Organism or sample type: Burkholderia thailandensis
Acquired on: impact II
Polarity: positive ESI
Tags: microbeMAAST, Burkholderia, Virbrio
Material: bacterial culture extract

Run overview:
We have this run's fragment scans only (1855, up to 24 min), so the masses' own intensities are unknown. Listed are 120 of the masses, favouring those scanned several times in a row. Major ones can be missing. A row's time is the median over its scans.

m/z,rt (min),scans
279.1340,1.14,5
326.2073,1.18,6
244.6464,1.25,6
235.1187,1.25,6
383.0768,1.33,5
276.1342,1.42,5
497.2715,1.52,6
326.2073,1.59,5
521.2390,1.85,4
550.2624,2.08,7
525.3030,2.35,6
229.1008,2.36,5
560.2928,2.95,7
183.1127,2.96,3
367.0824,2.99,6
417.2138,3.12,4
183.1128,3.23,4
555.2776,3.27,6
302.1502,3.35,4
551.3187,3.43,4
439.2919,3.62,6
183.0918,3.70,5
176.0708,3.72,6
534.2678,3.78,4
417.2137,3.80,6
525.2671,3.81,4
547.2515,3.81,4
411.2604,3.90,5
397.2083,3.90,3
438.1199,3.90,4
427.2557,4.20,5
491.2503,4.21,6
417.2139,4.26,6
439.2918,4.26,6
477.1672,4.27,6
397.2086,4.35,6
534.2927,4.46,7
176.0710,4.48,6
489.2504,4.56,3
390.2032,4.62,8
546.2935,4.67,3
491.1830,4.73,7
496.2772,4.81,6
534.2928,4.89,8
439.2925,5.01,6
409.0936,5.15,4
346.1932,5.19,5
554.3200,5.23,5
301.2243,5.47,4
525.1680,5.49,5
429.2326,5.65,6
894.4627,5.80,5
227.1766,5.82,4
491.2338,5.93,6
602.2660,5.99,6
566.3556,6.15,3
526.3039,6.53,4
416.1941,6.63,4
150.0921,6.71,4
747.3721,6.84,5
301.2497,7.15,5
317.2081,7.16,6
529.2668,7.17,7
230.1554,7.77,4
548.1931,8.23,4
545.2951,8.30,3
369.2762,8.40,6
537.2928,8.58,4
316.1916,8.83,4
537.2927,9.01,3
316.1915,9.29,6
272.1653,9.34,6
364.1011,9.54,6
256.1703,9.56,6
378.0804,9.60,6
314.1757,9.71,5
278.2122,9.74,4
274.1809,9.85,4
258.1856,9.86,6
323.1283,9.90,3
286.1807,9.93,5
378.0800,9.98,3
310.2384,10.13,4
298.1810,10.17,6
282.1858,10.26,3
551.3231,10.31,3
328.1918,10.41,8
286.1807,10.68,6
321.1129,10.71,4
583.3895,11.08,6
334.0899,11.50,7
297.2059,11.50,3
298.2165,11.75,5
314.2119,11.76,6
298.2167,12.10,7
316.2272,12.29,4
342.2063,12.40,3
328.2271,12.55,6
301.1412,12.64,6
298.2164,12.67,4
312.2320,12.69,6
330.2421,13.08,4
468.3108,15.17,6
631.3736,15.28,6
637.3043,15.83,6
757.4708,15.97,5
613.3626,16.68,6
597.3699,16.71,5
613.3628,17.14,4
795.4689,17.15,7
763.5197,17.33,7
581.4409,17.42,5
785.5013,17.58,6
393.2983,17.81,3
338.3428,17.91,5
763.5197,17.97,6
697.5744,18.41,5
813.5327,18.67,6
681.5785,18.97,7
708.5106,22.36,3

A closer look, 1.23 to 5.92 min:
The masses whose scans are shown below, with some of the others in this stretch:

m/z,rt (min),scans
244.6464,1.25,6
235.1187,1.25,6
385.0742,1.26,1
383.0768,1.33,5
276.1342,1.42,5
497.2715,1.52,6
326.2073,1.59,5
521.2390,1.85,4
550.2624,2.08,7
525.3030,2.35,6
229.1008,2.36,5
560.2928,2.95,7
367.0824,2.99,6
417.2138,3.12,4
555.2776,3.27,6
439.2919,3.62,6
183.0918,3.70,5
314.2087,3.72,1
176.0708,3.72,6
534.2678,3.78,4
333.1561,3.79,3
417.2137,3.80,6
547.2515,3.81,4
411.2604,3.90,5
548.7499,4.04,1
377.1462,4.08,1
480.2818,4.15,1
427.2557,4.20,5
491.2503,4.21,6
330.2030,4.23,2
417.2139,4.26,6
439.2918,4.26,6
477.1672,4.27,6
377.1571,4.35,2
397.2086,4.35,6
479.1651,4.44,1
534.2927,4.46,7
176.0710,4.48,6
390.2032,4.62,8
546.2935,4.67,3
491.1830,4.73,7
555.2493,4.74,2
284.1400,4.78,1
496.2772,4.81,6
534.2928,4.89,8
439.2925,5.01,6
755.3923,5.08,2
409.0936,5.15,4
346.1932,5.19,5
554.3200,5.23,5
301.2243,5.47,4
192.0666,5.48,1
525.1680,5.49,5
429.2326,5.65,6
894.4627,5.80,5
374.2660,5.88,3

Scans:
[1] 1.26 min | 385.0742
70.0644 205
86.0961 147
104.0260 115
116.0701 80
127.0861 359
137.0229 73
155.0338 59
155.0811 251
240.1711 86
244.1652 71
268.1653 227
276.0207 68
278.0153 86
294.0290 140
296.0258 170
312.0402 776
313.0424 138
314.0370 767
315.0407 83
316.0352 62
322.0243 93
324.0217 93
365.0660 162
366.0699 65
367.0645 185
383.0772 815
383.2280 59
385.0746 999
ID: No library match. No confident formula. Losses from the precursor: H2O to 367.0645, HF to 365.0660. Small ions: 116.0701 C5H10NO2+, 86.0961 C5H12N+, 70.0644 C4H8N+.

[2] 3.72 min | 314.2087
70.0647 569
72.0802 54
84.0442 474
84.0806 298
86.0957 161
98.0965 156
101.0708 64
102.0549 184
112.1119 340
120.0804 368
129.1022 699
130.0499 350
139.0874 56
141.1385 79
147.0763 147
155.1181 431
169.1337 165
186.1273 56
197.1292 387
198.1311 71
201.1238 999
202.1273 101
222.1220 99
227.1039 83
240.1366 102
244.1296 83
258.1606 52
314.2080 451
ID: C15H28N3O4+; most likely C15H27N3O4 as [M+H]+. No structure assigned. (p = 0.71).
Peaks: 70.0647 = C4H8N+ | 72.0802 = C4H10N+ | 84.0442 = C4H6NO+ | 84.0806 = C5H10N+ | 86.0957 = C5H12N+ | 98.0965 = C6H12N+ | 101.0708 = C4H9N2O+ | 102.0549 = C4H8NO2+ | 112.1119 = C7H14N+ | 120.0804 = C8H10N+ | 129.1022 = C6H13N2O+ | 130.0499 = C5H8NO3+ | 139.0874 = C7H11N2O+ | 141.1385 = C8H17N2+ | 147.0763 = C5H11N2O3+ | 155.1181 = C8H15N2O+ | 169.1337 = C9H17N2O+ | 186.1273 = C13H16N+ | 197.1292 = C10H17N2O2+ | 201.1238 = C9H17N2O3+ | 227.1039 = C10H15N2O4+ | 240.1366 = C13H20O4+• | 244.1296 = C10H18N3O4+ | 314.2080 = C15H28N3O4+ precursor

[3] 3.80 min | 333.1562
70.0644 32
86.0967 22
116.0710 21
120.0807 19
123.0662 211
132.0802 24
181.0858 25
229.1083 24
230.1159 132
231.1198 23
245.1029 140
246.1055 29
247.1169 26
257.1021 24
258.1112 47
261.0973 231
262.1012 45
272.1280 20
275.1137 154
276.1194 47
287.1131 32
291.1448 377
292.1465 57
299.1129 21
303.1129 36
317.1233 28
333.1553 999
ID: Tentatively COc1cc(Cc2cnc(NC(C)=O)nc2N)cc(OC)c1OC (C16H20N4O4, [M+H]+). (p = 0.54).
Peaks: 70.0644 = C4H8N+ | 86.0967 = C5H12N+ | 116.0710 = C5H10NO2+ | 120.0807 = C8H10N+ | 132.0802 = C9H10N+ | 181.0858 = C10H13O3+ | 229.1083 = C12H13N4O+ | 230.1159 = C12H14N4O+• | 245.1029 = C12H13N4O2+ | 257.1021 = C13H13N4O2+ | 261.0973 = C12H13N4O3+ | 275.1137 = C13H15N4O3+ | 287.1131 = C14H15N4O3+ | 291.1448 = C14H19N4O3+ | 299.1129 = C15H15N4O3+ | 317.1233 = C15H17N4O4+ | 333.1553 = C16H21N4O4+ precursor
Structure candidates for C16H20N4O4 [M+H]+, most likely first: COc1cc(Cc2cnc(NC(C)=O)nc2N)cc(OC)c1OC, p=0.54 | COc1cc(Cc2cnc(N)nc2NC(C)=O)cc(OC)c1OC (in silico), p=0.04 | something else, p=0.42

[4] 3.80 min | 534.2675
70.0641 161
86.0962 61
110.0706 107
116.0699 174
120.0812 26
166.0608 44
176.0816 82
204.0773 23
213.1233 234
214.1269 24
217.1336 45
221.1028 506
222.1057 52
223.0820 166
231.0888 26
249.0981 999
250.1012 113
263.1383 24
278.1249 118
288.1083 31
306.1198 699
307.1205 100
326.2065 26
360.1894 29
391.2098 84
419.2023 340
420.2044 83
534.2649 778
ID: C24H36N7O7+; most likely C24H35N7O7 as [M+H]+. No structure assigned. (p = 0.82). Likely class: Polypeptides.
Peaks: 70.0641 = C4H8N+ | 86.0962 = C5H12N+ | 110.0706 = C5H8N3+ | 116.0699 = C5H10NO2+ | 166.0608 = C7H8N3O2+ | 176.0816 = C9H10N3O+ | 213.1233 = C10H17N2O3+ | 217.1336 = C13H17N2O+ | 306.1198 = C13H16N5O4+ | 419.2023 = C19H27N6O5+ | 534.2649 = C24H36N7O7+ precursor
Structure candidates for C24H35N7O7 [M+H]+, most likely first: CC(C)CC(NC(=O)CNC(=O)C(Cc1cnc[nH]1)NC(=O)C1CCC(=O)N1)C(=O)N1CCCC1C(=O)O (in silico), p=0.08 | CCC(C)C(NC(=O)CNC(=O)C(Cc1cnc[nH]1)NC(=O)C1CCC(=O)N1)C(=O)N1CCCC1C(=O)O (in silico), p=0.05 | something else, p=0.87

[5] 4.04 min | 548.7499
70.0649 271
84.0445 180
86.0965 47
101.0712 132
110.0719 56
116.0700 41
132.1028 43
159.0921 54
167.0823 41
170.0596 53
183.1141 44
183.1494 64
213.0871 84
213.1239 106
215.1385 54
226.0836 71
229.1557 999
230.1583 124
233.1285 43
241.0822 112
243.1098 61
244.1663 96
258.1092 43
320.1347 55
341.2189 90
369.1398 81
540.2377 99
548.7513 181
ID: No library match. No confident formula. Small ions: 101.0712 C4H9N2O+, 84.0445 C4H6NO+, 70.0649 C4H8N+.

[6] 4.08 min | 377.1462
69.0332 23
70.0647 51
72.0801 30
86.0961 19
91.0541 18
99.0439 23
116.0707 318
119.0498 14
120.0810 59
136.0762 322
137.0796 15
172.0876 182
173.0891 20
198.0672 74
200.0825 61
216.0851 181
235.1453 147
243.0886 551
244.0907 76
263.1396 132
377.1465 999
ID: [M+H]+ of C17H20N4O6, probably Riboflavin, Cc1cc2nc3c(=O)[nH]c(=O)nc-3n(CC(O)C(O)C(O)CO)c2cc1C. (p = 0.71). Likely class: Pteridines and derivatives.
Peaks: 69.0332 = C4H5O+ | 70.0647 = C4H8N+ | 72.0801 = C4H10N+ | 99.0439 = C5H7O2+ | 116.0707 = C5H10NO2+ | 120.0810 = C8H10N+ | 136.0762 = C8H10NO+ | 172.0876 = C10H10N3+ | 198.0672 = C11H8N3O+ | 200.0825 = C11H10N3O+ | 216.0851 = C7H12N4O4+• | 235.1453 = C13H19N2O2+ | 243.0886 = C12H11N4O2+ (piece *n1c2nc(=O)[nH]c(=O)c-2nc2cc(C)c(C)cc21) | 263.1396 = C14H19N2O3+ | 377.1465 = C17H21N4O6+ precursor
Structure candidates for C17H20N4O6 [M+H]+, most likely first: Riboflavin, Cc1cc2nc3c(=O)[nH]c(=O)nc-3n(CC(O)C(O)C(O)CO)c2cc1C, p=0.71 | Cc1cc2nc3[nH]c(=O)n(CC(O)C(O)C(O)CO)c(=O)c3nc2cc1C, p=0.10 | Cc1cccc2c1nc1c(=O)n(C)c(=O)nc-1n2CC(O)C(O)C(O)CO, p=0.05 | Cc1cc2nc(-c3nnco3)c(=O)n(CC(O)C(O)C(O)CO)c2cc1C, p=0.04 | something else, p=0.10

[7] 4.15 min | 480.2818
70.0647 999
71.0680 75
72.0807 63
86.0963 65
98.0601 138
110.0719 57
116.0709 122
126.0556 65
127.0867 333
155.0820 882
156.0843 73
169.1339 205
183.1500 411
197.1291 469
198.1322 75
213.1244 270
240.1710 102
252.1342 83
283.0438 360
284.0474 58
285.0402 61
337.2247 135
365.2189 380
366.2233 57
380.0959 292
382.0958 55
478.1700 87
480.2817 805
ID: C23H38N5O6+; most likely C23H37N5O6 as [M+H]+. No structure assigned. (p = 0.86). Likely class: Polypeptides. A better scan would help confirm this.
Peaks: 70.0647 = C4H8N+ | 72.0807 = C4H10N+ | 86.0963 = C5H12N+ | 98.0601 = C5H8NO+ | 110.0719 = C5H8N3+ | 116.0709 = C5H10NO2+ | 126.0556 = C6H8NO2+ | 127.0867 = C6H11N2O+ | 155.0820 = C7H11N2O2+ | 169.1339 = C9H17N2O+ | 183.1500 = C10H19N2O+ | 197.1291 = C10H17N2O2+ | 213.1244 = C10H17N2O3+ | 240.1710 = C12H22N3O2+ | 252.1342 = C12H18N3O3+ | 337.2247 = C17H29N4O3+ | 365.2189 = C18H29N4O4+ | 480.2817 = C23H38N5O6+ precursor
Structure candidates for C23H37N5O6 [M+H]+, most likely first: CCC(C)C(NC(=O)C1CCCN1C(=O)CNC(=O)C1CCCN1)C(=O)N1CCCC1C(=O)O, p=0.46 | CC(C)CC(NC(=O)C1CCCN1C(=O)CNC(=O)C1CCCN1)C(=O)N1CCCC1C(=O)O (in silico), p=0.03 | something else, p=0.51

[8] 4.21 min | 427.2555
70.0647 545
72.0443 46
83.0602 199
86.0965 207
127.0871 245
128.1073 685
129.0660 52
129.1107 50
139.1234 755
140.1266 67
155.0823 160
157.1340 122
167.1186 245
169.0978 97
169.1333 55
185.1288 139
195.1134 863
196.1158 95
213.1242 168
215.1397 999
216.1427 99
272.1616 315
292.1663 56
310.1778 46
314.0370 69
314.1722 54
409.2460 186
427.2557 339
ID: C20H35N4O6+; most likely C20H34N4O6 as [M+H]+. No structure assigned. (p = 0.81).
Peaks: 70.0647 = C4H8N+ | 72.0443 = C3H6NO+ | 83.0602 = C4H7N2+ | 86.0965 = C5H12N+ | 127.0871 = C6H11N2O+ | 128.1073 = C7H14NO+ | 129.0660 = C5H9N2O2+ | 139.1234 = C8H15N2+ | 155.0823 = C7H11N2O2+ | 157.1340 = C8H17N2O+ | 167.1186 = C9H15N2O+ | 169.0978 = C8H13N2O2+ | 169.1333 = C9H17N2O+ | 185.1288 = C9H17N2O2+ | 195.1134 = C10H15N2O2+ | 213.1242 = C10H17N2O3+ | 215.1397 = C10H19N2O3+ | 272.1616 = C12H22N3O4+ | 292.1663 = C15H22N3O3+ | 314.1722 = C14H24N3O5+ | 409.2460 = C20H33N4O5+ | 427.2557 = C20H35N4O6+ precursor

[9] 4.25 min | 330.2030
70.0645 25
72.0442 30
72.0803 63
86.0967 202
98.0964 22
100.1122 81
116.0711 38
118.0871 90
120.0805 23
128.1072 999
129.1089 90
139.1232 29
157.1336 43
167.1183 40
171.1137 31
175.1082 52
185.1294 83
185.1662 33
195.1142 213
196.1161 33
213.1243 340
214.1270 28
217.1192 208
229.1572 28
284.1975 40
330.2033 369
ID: C15H28N3O5+; most likely C15H27N3O5 as [M+H]+. No structure assigned. (p = 0.84). Likely class: Carboxylic acids and derivatives.
Peaks: 72.0803 = C4H10N+ | 86.0967 = C5H12N+ | 100.1122 = C6H14N+ | 118.0871 = C5H12NO2+ | 128.1072 = C7H14NO+ | 157.1336 = C8H17N2O+ | 175.1082 = C7H15N2O3+ | 185.1294 = C9H17N2O2+ | 195.1142 = C10H15N2O2+ | 213.1243 = C10H17N2O3+ | 217.1192 = C9H17N2O4+ | 284.1975 = C14H26N3O3+ | 330.2033 = C15H28N3O5+ precursor

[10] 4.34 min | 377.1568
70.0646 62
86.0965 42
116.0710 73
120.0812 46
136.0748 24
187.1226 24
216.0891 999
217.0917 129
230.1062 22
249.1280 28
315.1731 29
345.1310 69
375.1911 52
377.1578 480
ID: C16H21N6O5+; most likely C16H20N6O5 as [M+H]+. No structure assigned. (p = 0.73).
Peaks: 70.0646 = C4H8N+ | 86.0965 = C5H12N+ | 116.0710 = C5H10NO2+ | 120.0812 = C8H10N+ | 216.0891 = C10H10N5O+ | 345.1310 = C15H17N6O4+ | 377.1578 = C16H21N6O5+ precursor
Structure candidates for C16H20N6O5 [M+H]+, most likely first: COC(=O)NC(CCc1c(C)nc2n(C)c3nc[nH]c3c(=O)n12)C(=O)OC, p=0.48 | something else, p=0.52

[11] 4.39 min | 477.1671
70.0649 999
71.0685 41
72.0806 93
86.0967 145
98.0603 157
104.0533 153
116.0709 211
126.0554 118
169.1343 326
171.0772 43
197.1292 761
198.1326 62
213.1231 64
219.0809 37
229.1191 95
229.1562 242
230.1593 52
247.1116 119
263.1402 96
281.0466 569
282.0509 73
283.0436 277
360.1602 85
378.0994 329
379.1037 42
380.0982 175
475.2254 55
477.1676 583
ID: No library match. Ranked ion formulas (unconfirmed): C26H25N2O7+, score 0.10. Small ions: 169.1343 C9H17N2O+, 116.0709 C5H10NO2+, 86.0967 C5H12N+, 72.0806 C4H10N+, 70.0649 C4H8N+.

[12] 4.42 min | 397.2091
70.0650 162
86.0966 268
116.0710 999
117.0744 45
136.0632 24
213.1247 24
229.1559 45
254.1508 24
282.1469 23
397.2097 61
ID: C18H29N4O6+; most likely C18H28N4O6 as [M+H]+. No structure assigned. (p = 0.87). Likely class: Polypeptides.
Peaks: 70.0650 = C4H8N+ | 86.0966 = C5H12N+ | 116.0710 = C5H10NO2+ | 229.1559 = C11H21N2O3+ | 397.2097 = C18H29N4O6+ precursor
Structure candidates for C18H28N4O6 [M+H]+, most likely first: CC(C)CC(NC(=O)CNC(=O)C1CCC(=O)N1)C(=O)N1CCCC1C(=O)O (in silico), p=0.14 | CCC(C)C(NC(=O)CNC(=O)C1CCC(=O)N1)C(=O)N1CCCC1C(=O)O (in silico), p=0.06 | something else, p=0.80

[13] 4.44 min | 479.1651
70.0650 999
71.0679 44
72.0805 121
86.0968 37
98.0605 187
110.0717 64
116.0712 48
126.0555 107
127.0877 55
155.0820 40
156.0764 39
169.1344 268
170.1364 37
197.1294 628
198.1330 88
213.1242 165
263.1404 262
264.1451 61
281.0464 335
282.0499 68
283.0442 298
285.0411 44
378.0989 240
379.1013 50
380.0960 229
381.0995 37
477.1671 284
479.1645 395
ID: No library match. No confident formula. Small ions: 169.1344 C9H17N2O+, 127.0877 C6H11N2O+, 126.0555 C6H8NO2+, 72.0805 C4H10N+, 70.0650 C4H8N+.

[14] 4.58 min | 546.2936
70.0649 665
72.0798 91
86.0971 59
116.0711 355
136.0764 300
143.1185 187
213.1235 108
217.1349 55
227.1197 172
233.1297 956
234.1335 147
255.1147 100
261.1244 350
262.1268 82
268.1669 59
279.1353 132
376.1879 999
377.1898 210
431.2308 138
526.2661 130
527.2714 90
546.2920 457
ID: [M+H]+ of C27H39N5O7; a weak lead is CC(N)C(=O)NC(C(=O)N1CCCC1C(=O)NC(Cc1ccc(O)cc1)C(=O)N1CCCC1C(=O)O)C(C)C or something close to it. (p = 0.54). Likely class: Polypeptides.
Peaks: 70.0649 = C4H8N+ | 72.0798 = C4H10N+ | 86.0971 = C5H12N+ | 116.0711 = C5H10NO2+ | 136.0764 = C8H10NO+ | 143.1185 = C7H15N2O+ | 213.1235 = C10H17N2O3+ | 217.1349 = C13H17N2O+ | 227.1197 = C14H15N2O+ | 233.1297 = C13H17N2O2+ | 255.1147 = C15H15N2O2+ | 261.1244 = C14H17N2O3+ | 268.1669 = C13H22N3O3+ | 279.1353 = C14H19N2O4+ | 376.1879 = C19H26N3O5+ | 431.2308 = C22H31N4O5+ | 546.2920 = C27H40N5O7+ precursor

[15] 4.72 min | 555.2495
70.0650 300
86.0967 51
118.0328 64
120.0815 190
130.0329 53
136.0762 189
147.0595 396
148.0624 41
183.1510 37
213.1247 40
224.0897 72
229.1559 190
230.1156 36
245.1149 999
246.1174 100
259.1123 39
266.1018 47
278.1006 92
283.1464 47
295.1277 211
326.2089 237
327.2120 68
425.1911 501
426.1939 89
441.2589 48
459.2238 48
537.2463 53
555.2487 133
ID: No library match. No confident formula. Small ions: 136.0762 C8H10NO+, 120.0815 C8H10N+, 86.0967 C5H12N+, 70.0650 C4H8N+.

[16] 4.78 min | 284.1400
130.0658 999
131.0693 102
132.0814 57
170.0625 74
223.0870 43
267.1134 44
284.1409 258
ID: [M+H]+ of C16H17N3O2; probably cyclo(L-Trp-L-Pro), O=C1NC(Cc2c[nH]c3ccccc23)C(=O)N2CCCC12 or a near isomer. (p = 0.78).
Peaks: 130.0658 = C9H8N+ | 132.0814 = C9H10N+ | 223.0870 = C14H11N2O+ | 267.1134 = C16H15N2O2+ | 284.1409 = C16H18N3O2+ precursor

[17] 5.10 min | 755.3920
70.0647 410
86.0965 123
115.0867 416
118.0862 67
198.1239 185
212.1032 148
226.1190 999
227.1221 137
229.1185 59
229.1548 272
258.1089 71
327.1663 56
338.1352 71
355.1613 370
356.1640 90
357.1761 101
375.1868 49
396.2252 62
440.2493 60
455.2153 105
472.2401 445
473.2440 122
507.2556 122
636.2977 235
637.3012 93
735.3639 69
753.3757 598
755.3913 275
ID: C33H55N8O12+; most likely C33H54N8O12 as [M+H]+. No structure assigned. A better scan would help confirm this. (p = 0.88).
Peaks: 70.0647 = C4H8N+ | 86.0965 = C5H12N+ | 115.0867 = C5H11N2O+ | 118.0862 = C5H12NO2+ | 198.1239 = C9H16N3O2+ | 212.1032 = C9H14N3O3+ | 226.1190 = C10H16N3O3+ | 229.1548 = C11H21N2O3+ | 755.3913 = C33H55N8O12+ precursor

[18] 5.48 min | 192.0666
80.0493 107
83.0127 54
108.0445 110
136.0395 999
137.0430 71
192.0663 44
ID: C10H10NO3+; most likely C10H9NO3 as [M+H]+. No structure assigned. (p = 0.87).
Peaks: 80.0493 = C5H6N+ | 83.0127 = C4H3O2+ | 108.0445 = C6H6NO+ | 136.0395 = C7H6NO2+ | 192.0663 = C10H10NO3+ precursor

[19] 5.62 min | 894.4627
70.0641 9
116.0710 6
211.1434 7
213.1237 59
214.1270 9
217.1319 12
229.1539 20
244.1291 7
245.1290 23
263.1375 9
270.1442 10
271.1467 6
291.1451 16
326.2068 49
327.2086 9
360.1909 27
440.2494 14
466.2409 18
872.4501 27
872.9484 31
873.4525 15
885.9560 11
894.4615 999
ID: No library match. No confident formula. Small ions: 116.0710 C5H10NO2+, 70.0641 C4H8N+.

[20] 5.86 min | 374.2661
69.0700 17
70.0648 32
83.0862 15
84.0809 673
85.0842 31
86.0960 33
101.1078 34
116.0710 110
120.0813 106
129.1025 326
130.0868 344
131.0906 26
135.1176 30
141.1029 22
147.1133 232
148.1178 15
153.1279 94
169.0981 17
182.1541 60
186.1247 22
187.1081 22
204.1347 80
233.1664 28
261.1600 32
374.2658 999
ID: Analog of 3-hydroxydecanoyl lysine (CCCCCCCC(O)CC(=O)NC(CCCCN)C(=O)O); mass difference +57.0215, +C2H3NO. Ion C18H36N3O5+, neutral C18H35N3O5. The link is tentative.
Peaks: 69.0700 = C5H9+ | 83.0862 = C6H11+ | 84.0809 = C5H10N+ | 101.1078 = C5H13N2+ | 129.1025 = C6H13N2O+ | 130.0868 = C6H12NO2+ | 135.1176 = C10H15+ | 141.1029 = C7H13N2O+ | 147.1133 = C6H15N2O2+ | 153.1279 = C10H17O+ | 169.0981 = C8H13N2O2+ | 186.1247 = C8H16N3O2+ | 187.1081 = C8H15N2O3+ | 204.1347 = C8H18N3O3+ | 374.2658 = C18H36N3O5+ precursor

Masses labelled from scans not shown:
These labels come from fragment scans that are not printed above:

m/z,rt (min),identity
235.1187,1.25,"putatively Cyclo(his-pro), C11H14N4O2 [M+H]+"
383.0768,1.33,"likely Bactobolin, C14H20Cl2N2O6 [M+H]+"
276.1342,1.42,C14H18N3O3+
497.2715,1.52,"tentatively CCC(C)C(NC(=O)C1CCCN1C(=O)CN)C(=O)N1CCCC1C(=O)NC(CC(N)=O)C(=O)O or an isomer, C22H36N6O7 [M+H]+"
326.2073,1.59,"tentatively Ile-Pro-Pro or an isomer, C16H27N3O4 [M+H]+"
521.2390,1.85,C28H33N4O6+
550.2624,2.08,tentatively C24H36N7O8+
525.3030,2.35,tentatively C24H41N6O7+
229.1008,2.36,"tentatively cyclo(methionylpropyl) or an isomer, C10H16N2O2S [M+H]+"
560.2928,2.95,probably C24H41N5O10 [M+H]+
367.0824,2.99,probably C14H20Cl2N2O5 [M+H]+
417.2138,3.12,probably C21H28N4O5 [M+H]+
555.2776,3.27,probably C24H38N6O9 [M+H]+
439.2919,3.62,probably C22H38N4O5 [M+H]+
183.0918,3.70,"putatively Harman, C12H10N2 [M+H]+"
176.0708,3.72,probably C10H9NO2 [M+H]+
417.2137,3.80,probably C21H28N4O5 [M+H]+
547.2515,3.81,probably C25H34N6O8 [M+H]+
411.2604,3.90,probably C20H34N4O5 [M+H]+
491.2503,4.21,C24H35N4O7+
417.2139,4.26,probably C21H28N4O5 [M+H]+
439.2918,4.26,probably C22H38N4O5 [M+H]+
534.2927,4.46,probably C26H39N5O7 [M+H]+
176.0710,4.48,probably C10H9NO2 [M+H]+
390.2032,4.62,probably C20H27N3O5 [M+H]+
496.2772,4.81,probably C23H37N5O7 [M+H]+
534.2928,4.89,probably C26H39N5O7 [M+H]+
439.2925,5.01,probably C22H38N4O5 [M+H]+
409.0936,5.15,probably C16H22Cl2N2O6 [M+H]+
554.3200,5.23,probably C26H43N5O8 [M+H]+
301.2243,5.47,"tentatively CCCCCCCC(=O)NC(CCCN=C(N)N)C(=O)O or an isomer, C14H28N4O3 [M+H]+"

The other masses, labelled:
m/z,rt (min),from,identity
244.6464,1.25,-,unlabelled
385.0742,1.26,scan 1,unlabelled
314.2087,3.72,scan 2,probably C15H27N3O4 [M+H]+
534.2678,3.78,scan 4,probably C24H35N7O7 [M+H]+
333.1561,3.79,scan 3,"tentatively COc1cc(Cc2cnc(NC(C)=O)nc2N)cc(OC)c1OC, C16H20N4O4 [M+H]+"
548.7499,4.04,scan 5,unlabelled
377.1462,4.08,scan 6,"likely Riboflavin, C17H20N4O6 [M+H]+"
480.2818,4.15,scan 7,probably C23H37N5O6 [M+H]+
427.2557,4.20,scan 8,probably C20H34N4O6 [M+H]+
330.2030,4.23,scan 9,probably C15H27N3O5 [M+H]+
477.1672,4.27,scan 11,unlabelled
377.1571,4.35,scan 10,probably C16H20N6O5 [M+H]+
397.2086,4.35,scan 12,probably C18H28N4O6 [M+H]+
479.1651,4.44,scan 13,unlabelled
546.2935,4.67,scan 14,"tentatively CC(N)C(=O)NC(C(=O)N1CCCC1C(=O)NC(Cc1ccc(O)cc1)C(=O)N1CCCC1C(=O)O)C(C)C or an isomer, C27H39N5O7 [M+H]+"
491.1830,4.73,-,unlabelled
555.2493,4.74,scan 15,unlabelled
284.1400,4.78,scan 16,"likely cyclo(L-Trp-L-Pro) or an isomer, C16H17N3O2 [M+H]+"
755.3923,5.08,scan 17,probably C33H54N8O12 [M+H]+
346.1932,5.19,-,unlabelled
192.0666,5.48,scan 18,probably C10H9NO3 [M+H]+
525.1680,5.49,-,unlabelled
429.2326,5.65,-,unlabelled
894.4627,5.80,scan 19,unlabelled
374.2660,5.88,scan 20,C18H36N3O5+